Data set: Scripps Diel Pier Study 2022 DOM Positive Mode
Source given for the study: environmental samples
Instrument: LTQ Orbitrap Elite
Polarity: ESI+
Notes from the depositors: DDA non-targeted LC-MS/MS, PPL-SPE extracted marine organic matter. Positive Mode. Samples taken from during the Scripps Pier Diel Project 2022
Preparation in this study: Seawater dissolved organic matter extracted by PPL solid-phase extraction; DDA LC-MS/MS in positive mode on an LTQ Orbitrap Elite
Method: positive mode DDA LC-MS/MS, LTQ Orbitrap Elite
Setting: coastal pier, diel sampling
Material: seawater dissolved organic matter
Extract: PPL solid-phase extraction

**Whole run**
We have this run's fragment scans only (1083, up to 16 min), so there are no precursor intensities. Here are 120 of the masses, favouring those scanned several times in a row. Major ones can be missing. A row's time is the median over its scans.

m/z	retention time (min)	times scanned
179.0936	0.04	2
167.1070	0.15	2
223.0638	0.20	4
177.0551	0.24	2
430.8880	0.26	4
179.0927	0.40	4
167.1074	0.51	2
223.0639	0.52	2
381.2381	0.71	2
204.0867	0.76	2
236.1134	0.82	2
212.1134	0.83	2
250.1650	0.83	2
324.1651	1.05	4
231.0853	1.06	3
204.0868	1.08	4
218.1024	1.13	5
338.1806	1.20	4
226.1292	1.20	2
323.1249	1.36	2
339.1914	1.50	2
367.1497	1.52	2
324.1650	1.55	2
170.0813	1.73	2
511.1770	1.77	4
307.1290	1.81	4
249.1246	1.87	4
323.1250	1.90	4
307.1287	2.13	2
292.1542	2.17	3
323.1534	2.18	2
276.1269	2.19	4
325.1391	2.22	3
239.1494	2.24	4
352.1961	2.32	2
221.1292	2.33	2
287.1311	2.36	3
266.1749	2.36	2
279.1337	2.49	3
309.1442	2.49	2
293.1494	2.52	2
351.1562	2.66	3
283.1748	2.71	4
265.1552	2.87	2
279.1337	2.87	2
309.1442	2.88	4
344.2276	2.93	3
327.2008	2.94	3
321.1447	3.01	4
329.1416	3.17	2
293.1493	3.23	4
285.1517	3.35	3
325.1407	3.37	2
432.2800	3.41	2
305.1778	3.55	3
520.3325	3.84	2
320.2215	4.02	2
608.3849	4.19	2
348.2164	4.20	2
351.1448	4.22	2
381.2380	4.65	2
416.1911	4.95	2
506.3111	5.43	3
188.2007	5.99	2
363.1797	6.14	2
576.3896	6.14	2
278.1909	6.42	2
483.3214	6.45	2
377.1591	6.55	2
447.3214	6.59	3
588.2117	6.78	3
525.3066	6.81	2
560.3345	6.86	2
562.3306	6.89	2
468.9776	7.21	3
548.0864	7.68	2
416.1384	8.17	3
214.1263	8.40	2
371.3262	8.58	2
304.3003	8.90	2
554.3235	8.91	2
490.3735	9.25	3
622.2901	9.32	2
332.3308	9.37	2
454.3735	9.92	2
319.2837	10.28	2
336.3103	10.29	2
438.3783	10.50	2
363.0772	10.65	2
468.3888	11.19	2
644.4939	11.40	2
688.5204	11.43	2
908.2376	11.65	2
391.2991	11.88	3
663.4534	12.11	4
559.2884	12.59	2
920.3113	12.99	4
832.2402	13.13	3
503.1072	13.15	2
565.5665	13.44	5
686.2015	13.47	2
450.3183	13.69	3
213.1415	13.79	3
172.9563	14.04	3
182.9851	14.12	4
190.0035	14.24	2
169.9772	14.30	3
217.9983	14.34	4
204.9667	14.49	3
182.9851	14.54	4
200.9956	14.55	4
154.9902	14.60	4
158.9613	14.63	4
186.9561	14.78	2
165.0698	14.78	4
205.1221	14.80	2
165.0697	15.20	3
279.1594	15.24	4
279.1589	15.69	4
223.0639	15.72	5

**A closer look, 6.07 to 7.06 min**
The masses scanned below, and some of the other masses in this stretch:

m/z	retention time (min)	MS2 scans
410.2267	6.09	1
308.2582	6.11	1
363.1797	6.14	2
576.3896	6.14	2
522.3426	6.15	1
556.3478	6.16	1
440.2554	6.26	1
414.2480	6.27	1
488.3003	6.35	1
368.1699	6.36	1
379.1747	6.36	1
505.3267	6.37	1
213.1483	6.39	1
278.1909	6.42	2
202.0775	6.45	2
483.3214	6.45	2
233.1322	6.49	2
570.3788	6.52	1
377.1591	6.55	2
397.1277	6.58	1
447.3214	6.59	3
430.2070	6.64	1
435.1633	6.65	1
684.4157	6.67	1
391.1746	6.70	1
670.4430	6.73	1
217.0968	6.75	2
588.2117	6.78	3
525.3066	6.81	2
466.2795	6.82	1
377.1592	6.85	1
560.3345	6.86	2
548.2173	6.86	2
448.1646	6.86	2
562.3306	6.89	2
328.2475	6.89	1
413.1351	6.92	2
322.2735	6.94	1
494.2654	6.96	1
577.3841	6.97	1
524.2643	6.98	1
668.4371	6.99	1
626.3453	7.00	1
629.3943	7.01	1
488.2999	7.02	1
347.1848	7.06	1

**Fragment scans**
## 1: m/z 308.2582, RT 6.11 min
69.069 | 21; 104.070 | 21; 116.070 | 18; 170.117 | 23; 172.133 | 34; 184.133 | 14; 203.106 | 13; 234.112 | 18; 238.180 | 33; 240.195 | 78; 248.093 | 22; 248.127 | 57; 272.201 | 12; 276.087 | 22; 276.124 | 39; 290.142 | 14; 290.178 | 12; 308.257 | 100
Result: Ion formula probably C19H34NO2+.
Peak assignments:
69.069 = C5H9+
104.070 = C4H10NO2+
116.070 = C5H10NO2+ (C14H24 lost)
170.117 = C9H16NO2+ (C10H18 lost)
172.133 = C9H18NO2+ (C10H16 lost)
184.133 = C10H18NO2+ (C9H16 lost)
238.180 = C14H24NO2+ (C5H10 lost)
240.195 = C14H26NO2+ (C5H8 lost)
308.257 = C19H34NO2+ precursor

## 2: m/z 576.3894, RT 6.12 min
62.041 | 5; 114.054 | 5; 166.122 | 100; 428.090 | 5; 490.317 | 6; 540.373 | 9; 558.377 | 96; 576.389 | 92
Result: Ion formula probably C33H54NO7+.
Peak assignments:
114.054 = C5H8NO2+
166.122 = C10H16NO+
558.377 = C33H52NO6+ (H2O lost)
576.389 = C33H54NO7+ precursor

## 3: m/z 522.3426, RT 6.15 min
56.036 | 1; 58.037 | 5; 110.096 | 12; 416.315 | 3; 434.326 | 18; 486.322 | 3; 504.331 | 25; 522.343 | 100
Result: Ion formula probably C29H48NO7+.
Peak assignments:
110.096 = C7H12N+
416.315 = C26H42NO3+ (C3H6O4 lost)
434.326 = C26H44NO4+ (C3H4O3 lost)
504.331 = C29H46NO6+ (H2O lost)
522.343 = C29H48NO7+ precursor

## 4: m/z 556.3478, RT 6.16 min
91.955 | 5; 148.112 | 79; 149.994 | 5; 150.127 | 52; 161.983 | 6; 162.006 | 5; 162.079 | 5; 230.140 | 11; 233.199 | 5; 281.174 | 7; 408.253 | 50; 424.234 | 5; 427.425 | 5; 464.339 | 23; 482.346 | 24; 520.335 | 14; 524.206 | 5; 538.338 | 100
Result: Losses from the precursor: C2H2O3 to 482.346. Fragments with one fitting formula: 150.127 C10H16N+, 148.112 C10H14N+. No formula scored well. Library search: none.

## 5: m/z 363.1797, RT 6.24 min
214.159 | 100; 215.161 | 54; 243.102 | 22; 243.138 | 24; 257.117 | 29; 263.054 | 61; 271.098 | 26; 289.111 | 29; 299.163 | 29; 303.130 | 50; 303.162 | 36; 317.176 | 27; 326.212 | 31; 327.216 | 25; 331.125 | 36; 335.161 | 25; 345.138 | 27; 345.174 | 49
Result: Losses from the precursor: CH2O2 + H2O to 299.163. No formula scored well. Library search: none.

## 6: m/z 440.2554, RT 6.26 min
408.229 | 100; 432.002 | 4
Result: Losses from the precursor: CH4O to 408.229. Tentative formulas, best first: C23H39NO5P+ 0.55. The first would be C23H38NO5P as [M+H]+. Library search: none.

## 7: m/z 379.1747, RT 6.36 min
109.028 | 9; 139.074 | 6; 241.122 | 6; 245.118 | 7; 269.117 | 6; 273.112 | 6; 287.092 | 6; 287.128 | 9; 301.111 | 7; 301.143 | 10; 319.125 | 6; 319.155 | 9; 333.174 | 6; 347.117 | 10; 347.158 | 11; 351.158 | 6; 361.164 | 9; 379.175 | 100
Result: Ion C20H27O7+, likely [M+H]+ of C20H26O7; structure open.
Peak assignments:
109.028 = C6H5O2+
139.074 = C8H11O2+
241.122 = C16H17O2+ (C4H10O5 lost)
269.117 = C17H17O3+
273.112 = C16H17O4+ (C4H10O3 lost)
301.143 = C18H21O4+ (C2H6O3 lost)
361.164 = C20H25O6+ (H2O lost)
379.175 = C20H27O7+ precursor

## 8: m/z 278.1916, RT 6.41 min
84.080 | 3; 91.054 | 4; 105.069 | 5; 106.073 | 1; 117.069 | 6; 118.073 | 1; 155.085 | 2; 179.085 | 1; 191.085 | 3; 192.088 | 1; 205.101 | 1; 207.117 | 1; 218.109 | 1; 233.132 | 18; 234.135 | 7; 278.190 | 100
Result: Composition C20H24N+; not identified further. Class: Dibenzocycloheptenes.
Peak assignments:
84.080 = C5H10N+ (C15H14 lost)
91.054 = C7H7+ (C13H17N lost)
105.069 = C8H9+ (C12H15N lost)
117.069 = C9H9+ (C11H15N lost)
155.085 = C12H11+ (C8H13N lost)
179.085 = C14H11+ (C6H13N lost)
191.085 = C15H11+ (C5H13N lost)
205.101 = C16H13+ (C4H11N lost)
207.117 = C16H15+ (C4H9N lost)
233.132 = C18H17+ (C2H7N lost)
278.190 = C20H24N+ precursor

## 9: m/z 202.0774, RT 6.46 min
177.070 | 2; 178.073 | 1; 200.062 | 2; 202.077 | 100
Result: Reads as calcium adduct ion (CaC10H14N2+).

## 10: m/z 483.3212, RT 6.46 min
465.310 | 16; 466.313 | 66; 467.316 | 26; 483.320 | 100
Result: Ion formula probably C29H43N2O4+.

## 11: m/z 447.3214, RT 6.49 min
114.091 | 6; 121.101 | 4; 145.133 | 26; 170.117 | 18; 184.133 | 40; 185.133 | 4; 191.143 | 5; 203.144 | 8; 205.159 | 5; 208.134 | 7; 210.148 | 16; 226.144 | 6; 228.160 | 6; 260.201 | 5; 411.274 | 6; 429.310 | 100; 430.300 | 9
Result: Losses from the precursor: H2O to 429.310. Fragments with one fitting formula: 170.117 C9H16NO2+, 145.133 C7H17N2O+, 114.091 C6H12NO+. No formula scored well. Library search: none.

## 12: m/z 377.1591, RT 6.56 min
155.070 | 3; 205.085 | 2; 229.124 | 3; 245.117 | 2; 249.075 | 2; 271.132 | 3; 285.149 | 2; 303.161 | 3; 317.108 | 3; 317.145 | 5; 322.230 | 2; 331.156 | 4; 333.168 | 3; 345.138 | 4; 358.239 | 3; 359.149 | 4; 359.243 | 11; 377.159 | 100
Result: Ion formula probably C20H25O7+.

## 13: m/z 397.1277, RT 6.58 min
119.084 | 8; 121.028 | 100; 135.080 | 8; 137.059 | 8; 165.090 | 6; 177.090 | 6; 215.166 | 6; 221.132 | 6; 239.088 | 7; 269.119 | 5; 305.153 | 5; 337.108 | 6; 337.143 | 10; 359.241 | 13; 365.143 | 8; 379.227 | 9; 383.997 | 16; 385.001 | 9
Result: Ion formula probably C22H21O7+.
Peak assignments:
119.084 = C9H11+
121.028 = C7H5O2+
135.080 = C9H11O+
137.059 = C8H9O2+
165.090 = C10H13O2+
177.090 = C11H13O2+
221.132 = C17H17+ (C5H4O7 lost)

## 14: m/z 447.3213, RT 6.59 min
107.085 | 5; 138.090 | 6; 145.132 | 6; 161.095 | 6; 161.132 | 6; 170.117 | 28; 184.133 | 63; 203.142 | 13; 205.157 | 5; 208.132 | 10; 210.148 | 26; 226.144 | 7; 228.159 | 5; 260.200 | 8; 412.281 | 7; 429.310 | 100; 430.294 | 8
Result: Composition C26H43N2O4+; not identified further.
Ranked candidates for C26H42N2O4 [M+H]+:
CC(C=CC1CC2(CO2)CC(CN)O1)=CCC1OC(C)C(NC(=O)C=CC(C)C)CC1C (23%)
CC1=NC2CCCCCCCC(=O)OC3CCC(CCCCCC(=O)OC1CC2)N=C3C (in silico) (3%)
not listed (74%)
Peak assignments:
107.085 = C8H11+
138.090 = C8H12NO+
145.132 = C7H17N2O+
161.095 = C11H13O+
161.132 = C12H17+
170.117 = C9H16NO2+
184.133 = C10H18NO2+
203.142 = C14H19O+
205.157 = C14H21O+
208.132 = C12H18NO2+
210.148 = C12H20NO2+
226.144 = C12H20NO3+
228.159 = C12H22NO3+
260.200 = C17H26NO+ (C9H17NO3 lost)
412.281 = C26H38NO3+ (H2O + NH3 lost)
429.310 = C26H41N2O3+ (H2O lost)
430.294 = C26H40NO4+ (NH3 lost)

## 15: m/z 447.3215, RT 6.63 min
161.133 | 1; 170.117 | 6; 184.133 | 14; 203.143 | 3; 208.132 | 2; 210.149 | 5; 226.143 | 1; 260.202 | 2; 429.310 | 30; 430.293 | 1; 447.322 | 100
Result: Composition C26H43N2O4+; not identified further.
Ranked candidates for C26H42N2O4 [M+H]+:
CC(C=CC1CC2(CO2)CC(CN)O1)=CCC1OC(C)C(NC(=O)C=CC(C)C)CC1C (23%)
CC1=NC2CCCCCCCC(=O)OC3CCC(CCCCCC(=O)OC1CC2)N=C3C (in silico) (3%)
not listed (74%)
Peak assignments:
161.133 = C12H17+
170.117 = C9H16NO2+
184.133 = C10H18NO2+
203.143 = C14H19O+
208.132 = C12H18NO2+
210.149 = C12H20NO2+
226.143 = C12H20NO3+
429.310 = C26H41N2O3+ (H2O lost)
430.293 = C26H40NO4+ (NH3 lost)
447.322 = C26H43N2O4+ precursor

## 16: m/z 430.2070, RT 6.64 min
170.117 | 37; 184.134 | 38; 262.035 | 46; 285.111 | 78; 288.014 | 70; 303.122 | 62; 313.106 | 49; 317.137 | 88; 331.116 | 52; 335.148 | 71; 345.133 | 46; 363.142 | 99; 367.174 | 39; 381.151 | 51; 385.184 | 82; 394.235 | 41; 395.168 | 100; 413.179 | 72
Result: Ion formula probably C20H32NO9+.
Peak assignments:
170.117 = C9H16NO2+
285.111 = C17H17O4+
303.122 = C17H19O5+
313.106 = C18H17O5+
317.137 = C18H21O5+
331.116 = C18H19O6+
335.148 = C18H23O6+
345.133 = C19H21O6+
363.142 = C19H23O7+
367.174 = C19H27O7+ (CH5NO2 lost)
381.151 = C19H25O8+
385.184 = C19H29O8+ (CH3NO lost)
395.168 = C20H27O8+ (H2O + NH3 lost)
413.179 = C20H29O9+ (NH3 lost)

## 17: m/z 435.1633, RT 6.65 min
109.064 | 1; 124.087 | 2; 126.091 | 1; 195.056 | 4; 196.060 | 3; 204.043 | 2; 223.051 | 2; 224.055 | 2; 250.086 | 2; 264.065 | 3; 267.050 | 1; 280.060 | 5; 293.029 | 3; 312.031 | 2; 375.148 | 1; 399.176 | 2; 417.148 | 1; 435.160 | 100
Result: Ion formula probably C20H28NaO9+. This ion alone may not settle the call.

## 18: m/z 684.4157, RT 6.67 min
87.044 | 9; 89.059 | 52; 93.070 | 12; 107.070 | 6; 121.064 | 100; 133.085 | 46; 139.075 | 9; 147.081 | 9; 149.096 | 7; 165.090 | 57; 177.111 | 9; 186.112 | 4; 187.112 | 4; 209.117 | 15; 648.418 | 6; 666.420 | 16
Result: [M+NH4]+ of C32H58O14; best candidate, uncertain: OCCOCCOCCOCCOCCOCCOCCOCCOCCOCCOCCOCCOCCOc1ccccc1. Class: Phenol ethers.
Ranked candidates for C32H58O14 [M+NH4]+:
OCCOCCOCCOCCOCCOCCOCCOCCOCCOCCOCCOCCOCCOc1ccccc1 (58%)
not listed (42%)
Peak assignments:
87.044 = C4H7O2+
89.059 = C4H9O2+
93.070 = C7H9+
107.070 = C4H11O3+
121.064 = C8H9O+
133.085 = C6H13O3+
139.075 = C8H11O2+
147.081 = C10H11O+
149.096 = C10H13O+
165.090 = C10H13O2+
177.111 = C8H17O4+
186.112 = C9H16NO3+
187.112 = C13H15O+
209.117 = C12H17O3+

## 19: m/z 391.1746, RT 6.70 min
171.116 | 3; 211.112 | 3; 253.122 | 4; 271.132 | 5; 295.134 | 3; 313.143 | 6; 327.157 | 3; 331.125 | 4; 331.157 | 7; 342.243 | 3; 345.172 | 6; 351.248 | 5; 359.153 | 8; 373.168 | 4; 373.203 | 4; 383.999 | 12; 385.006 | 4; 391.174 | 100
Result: Ion C21H27O7+, likely [M+H]+ of C21H26O7; structure open.

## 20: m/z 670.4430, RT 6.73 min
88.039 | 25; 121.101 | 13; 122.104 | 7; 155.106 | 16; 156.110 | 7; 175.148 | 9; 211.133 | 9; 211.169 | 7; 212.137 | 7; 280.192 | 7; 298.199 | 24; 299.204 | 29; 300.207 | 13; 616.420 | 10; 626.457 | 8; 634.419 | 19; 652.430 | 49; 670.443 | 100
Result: Ion formula probably C36H62NO10+. What was isolated is the M+2 isotope of that ion.

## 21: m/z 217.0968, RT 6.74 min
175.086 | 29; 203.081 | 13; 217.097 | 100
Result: Ion C12H13N2O2+, likely [M+H]+ of C12H12N2O2; structure open. Class: Diazanaphthalenes.
Peak assignments:
175.086 = C10H11N2O+ (C2H2O lost)
203.081 = C11H11N2O2+ (CH2 lost)
217.097 = C12H13N2O2+ precursor

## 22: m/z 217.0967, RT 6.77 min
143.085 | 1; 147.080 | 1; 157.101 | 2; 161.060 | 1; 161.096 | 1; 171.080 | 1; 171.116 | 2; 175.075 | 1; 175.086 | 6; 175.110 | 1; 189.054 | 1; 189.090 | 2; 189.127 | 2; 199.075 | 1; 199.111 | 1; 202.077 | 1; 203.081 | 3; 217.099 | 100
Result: Losses from the precursor: C2H2O to 175.086. Tentative formulas, best first: C12H13N2O2+ 0.86. Assuming C12H13N2O2+: assigned product ions: 203.081 C11H11N2O2+, 175.086 C10H11N2O+, 175.075 C11H11O2+, 161.096 C11H13O+, 161.060 C10H9O2+, 147.080 C10H11O+, 143.085 C11H11+. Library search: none.

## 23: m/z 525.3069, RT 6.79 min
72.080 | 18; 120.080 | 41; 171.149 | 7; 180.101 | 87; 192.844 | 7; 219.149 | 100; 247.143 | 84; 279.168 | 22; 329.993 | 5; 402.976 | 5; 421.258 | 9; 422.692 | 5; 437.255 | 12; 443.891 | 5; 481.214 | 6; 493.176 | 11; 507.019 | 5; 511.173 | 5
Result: Composition C29H41N4O5+; not identified further.
Ranked candidates:
CCC1(C)NC(=O)C(CCCCCC(=O)C(C)O)NC(=O)C2CCCN2C(=O)C(Cc2ccccc2)NC1=O as [M+H-H2O]+ (9%)
COC(=O)C(Cc1ccccc1)NC(=O)C(NC(=O)C(NC(=O)C(N)Cc1ccccc1)C(C)C)C(C)C as [M+H]+ (in silico) (7%)
CC(C)CC(NC(=O)C(Cc1ccccc1)NC(=O)C(NC(=O)C(N)Cc1ccccc1)C(C)C)C(=O)O as [M+H]+ (in silico) (4%)
not listed (80%)
Peak assignments:
72.080 = C4H10N+
120.080 = C8H10N+
171.149 = C9H19N2O+
180.101 = C10H14NO2+
219.149 = C13H19N2O+
247.143 = C14H19N2O2+
279.168 = C15H23N2O3+
421.258 = C25H33N4O2+ (C4H8O3 lost)

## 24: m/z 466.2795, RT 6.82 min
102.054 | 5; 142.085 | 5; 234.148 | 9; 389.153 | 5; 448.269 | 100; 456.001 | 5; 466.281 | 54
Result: Losses from the precursor: H2O to 448.269. Tentative formulas, best first: C25H40NO7+ 0.91. The first would be C25H39NO7 as [M+H]+. Assuming C25H40NO7+: fragment formulas: 448.269 C25H38NO6+, 234.148 C14H20NO2+, 142.085 C7H12NO2+, 102.054 C4H8NO2+. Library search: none.

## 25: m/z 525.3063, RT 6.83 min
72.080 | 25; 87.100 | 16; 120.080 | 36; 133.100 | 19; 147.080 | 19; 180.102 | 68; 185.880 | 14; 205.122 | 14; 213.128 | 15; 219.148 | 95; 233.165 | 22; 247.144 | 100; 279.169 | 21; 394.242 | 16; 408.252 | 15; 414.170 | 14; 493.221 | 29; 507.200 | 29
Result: Ion formula probably C29H41N4O5+.
Ranked candidates:
CCC1(C)NC(=O)C(CCCCCC(=O)C(C)O)NC(=O)C2CCCN2C(=O)C(Cc2ccccc2)NC1=O as [M+H-H2O]+ (7%)
CCC(C)C(NC(=O)C(Cc1ccccc1)NC(=O)C(NC(=O)C(N)Cc1ccccc1)C(C)C)C(=O)O as [M+H]+ (in silico) (3%)
CC(C)CC(NC(=O)C(Cc1ccccc1)NC(=O)C(NC(=O)C(N)Cc1ccccc1)C(C)C)C(=O)O as [M+H]+ (in silico) (3%)
not listed (87%)
Peak assignments:
72.080 = C4H10N+
120.080 = C8H10N+
133.100 = C10H13+
147.080 = C10H11O+
180.102 = C10H14NO2+
205.122 = C13H17O2+
219.148 = C13H19N2O+
233.165 = C14H21N2O+
247.144 = C14H19N2O2+
279.169 = C15H23N2O3+
408.252 = C26H34NO3+ (C3H7N3O2 lost)

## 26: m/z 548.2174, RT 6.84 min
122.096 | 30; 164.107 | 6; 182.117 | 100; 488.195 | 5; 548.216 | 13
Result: Tentative formulas, best first: C20H38NO16+ 0.66; C24H40NO9P2+ 0.23. Assuming C20H38NO16+: fragments: 488.195 C18H34NO14+, 182.117 C10H16NO2+, 164.107 C10H14NO+, 122.096 C8H12N+. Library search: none.

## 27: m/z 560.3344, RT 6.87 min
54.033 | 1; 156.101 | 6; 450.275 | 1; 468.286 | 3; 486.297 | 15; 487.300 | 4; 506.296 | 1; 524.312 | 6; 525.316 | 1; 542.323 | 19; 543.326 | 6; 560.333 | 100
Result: Losses from the precursor: H2O to 542.323, 2 H2O to 524.312. Fragments with one fitting formula: 156.101 C8H14NO2+. Tentative formulas, best first: C30H46N3O7+ 0.08. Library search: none.

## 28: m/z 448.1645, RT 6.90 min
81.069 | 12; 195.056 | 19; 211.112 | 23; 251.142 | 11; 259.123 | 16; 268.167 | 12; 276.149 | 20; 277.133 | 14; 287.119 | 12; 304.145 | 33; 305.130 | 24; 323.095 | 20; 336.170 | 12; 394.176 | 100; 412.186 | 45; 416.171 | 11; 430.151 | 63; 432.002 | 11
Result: Losses from the precursor: H2O to 430.151, HCl to 412.186. Fragments with one fitting formula: 81.069 C6H9+. No formula scored well. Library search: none.

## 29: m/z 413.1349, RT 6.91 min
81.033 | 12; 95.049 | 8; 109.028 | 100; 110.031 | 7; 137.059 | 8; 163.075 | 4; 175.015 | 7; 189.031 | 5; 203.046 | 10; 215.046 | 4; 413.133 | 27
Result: Tentative formulas, best first: C19H26O8P+ 0.63. The first would be C19H25O8P as [M+H]+. Assuming C19H26O8P+: fragments: 215.046 C9H12O4P+, 203.046 C8H12O4P+, 189.031 C7H10O4P+, 175.015 C6H8O4P+, 163.075 C10H11O2+, 137.059 C8H9O2+, 109.028 C6H5O2+, 95.049 C6H7O+, 81.033 C5H5O+. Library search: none.

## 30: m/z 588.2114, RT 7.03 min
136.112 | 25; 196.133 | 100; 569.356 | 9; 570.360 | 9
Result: Fragments with one fitting formula: 136.112 C9H14N+. Tentative formulas, best first: C22H38NO17+ 0.37. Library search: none.

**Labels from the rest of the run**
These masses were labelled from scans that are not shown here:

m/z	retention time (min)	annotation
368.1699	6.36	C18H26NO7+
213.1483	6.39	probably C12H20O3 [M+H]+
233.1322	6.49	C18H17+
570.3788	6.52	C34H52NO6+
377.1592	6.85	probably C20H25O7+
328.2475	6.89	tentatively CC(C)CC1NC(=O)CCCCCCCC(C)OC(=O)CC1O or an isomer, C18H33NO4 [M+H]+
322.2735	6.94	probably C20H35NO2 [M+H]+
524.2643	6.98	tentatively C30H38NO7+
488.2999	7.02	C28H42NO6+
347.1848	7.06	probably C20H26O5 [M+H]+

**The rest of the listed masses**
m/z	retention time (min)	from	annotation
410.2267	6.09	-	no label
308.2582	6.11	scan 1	tentatively C19H34NO2+
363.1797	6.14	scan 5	no label
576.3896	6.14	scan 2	tentatively C33H54NO7+
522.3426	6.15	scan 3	tentatively C29H48NO7+
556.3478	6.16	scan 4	no label
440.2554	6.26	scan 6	no label
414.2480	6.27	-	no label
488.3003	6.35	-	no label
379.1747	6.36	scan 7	probably C20H26O7 [M+H]+
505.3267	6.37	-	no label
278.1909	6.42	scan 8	C20H24N+
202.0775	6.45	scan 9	probably a calcium adduct ion
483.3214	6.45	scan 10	tentatively C29H43N2O4+
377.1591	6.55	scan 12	tentatively C20H25O7+
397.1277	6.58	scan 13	tentatively C22H21O7+
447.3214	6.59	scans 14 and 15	C26H43N2O4+
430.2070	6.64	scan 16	tentatively C20H32NO9+
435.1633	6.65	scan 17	tentatively C20H28NaO9+
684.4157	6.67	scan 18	tentatively OCCOCCOCCOCCOCCOCCOCCOCCOCCOCCOCCOCCOCCOc1ccccc1, C32H58O14 [M+NH4]+, usually a lab contaminant
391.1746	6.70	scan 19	probably C21H26O7 [M+H]+
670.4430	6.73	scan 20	perhaps an isotope peak of C36H62NO10+
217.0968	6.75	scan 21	probably C12H12N2O2 [M+H]+
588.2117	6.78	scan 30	no label
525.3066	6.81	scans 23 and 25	C29H41N4O5+
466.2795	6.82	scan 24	no label
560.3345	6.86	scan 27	no label
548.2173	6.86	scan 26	no label
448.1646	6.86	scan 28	no label
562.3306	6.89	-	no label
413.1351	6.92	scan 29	no label
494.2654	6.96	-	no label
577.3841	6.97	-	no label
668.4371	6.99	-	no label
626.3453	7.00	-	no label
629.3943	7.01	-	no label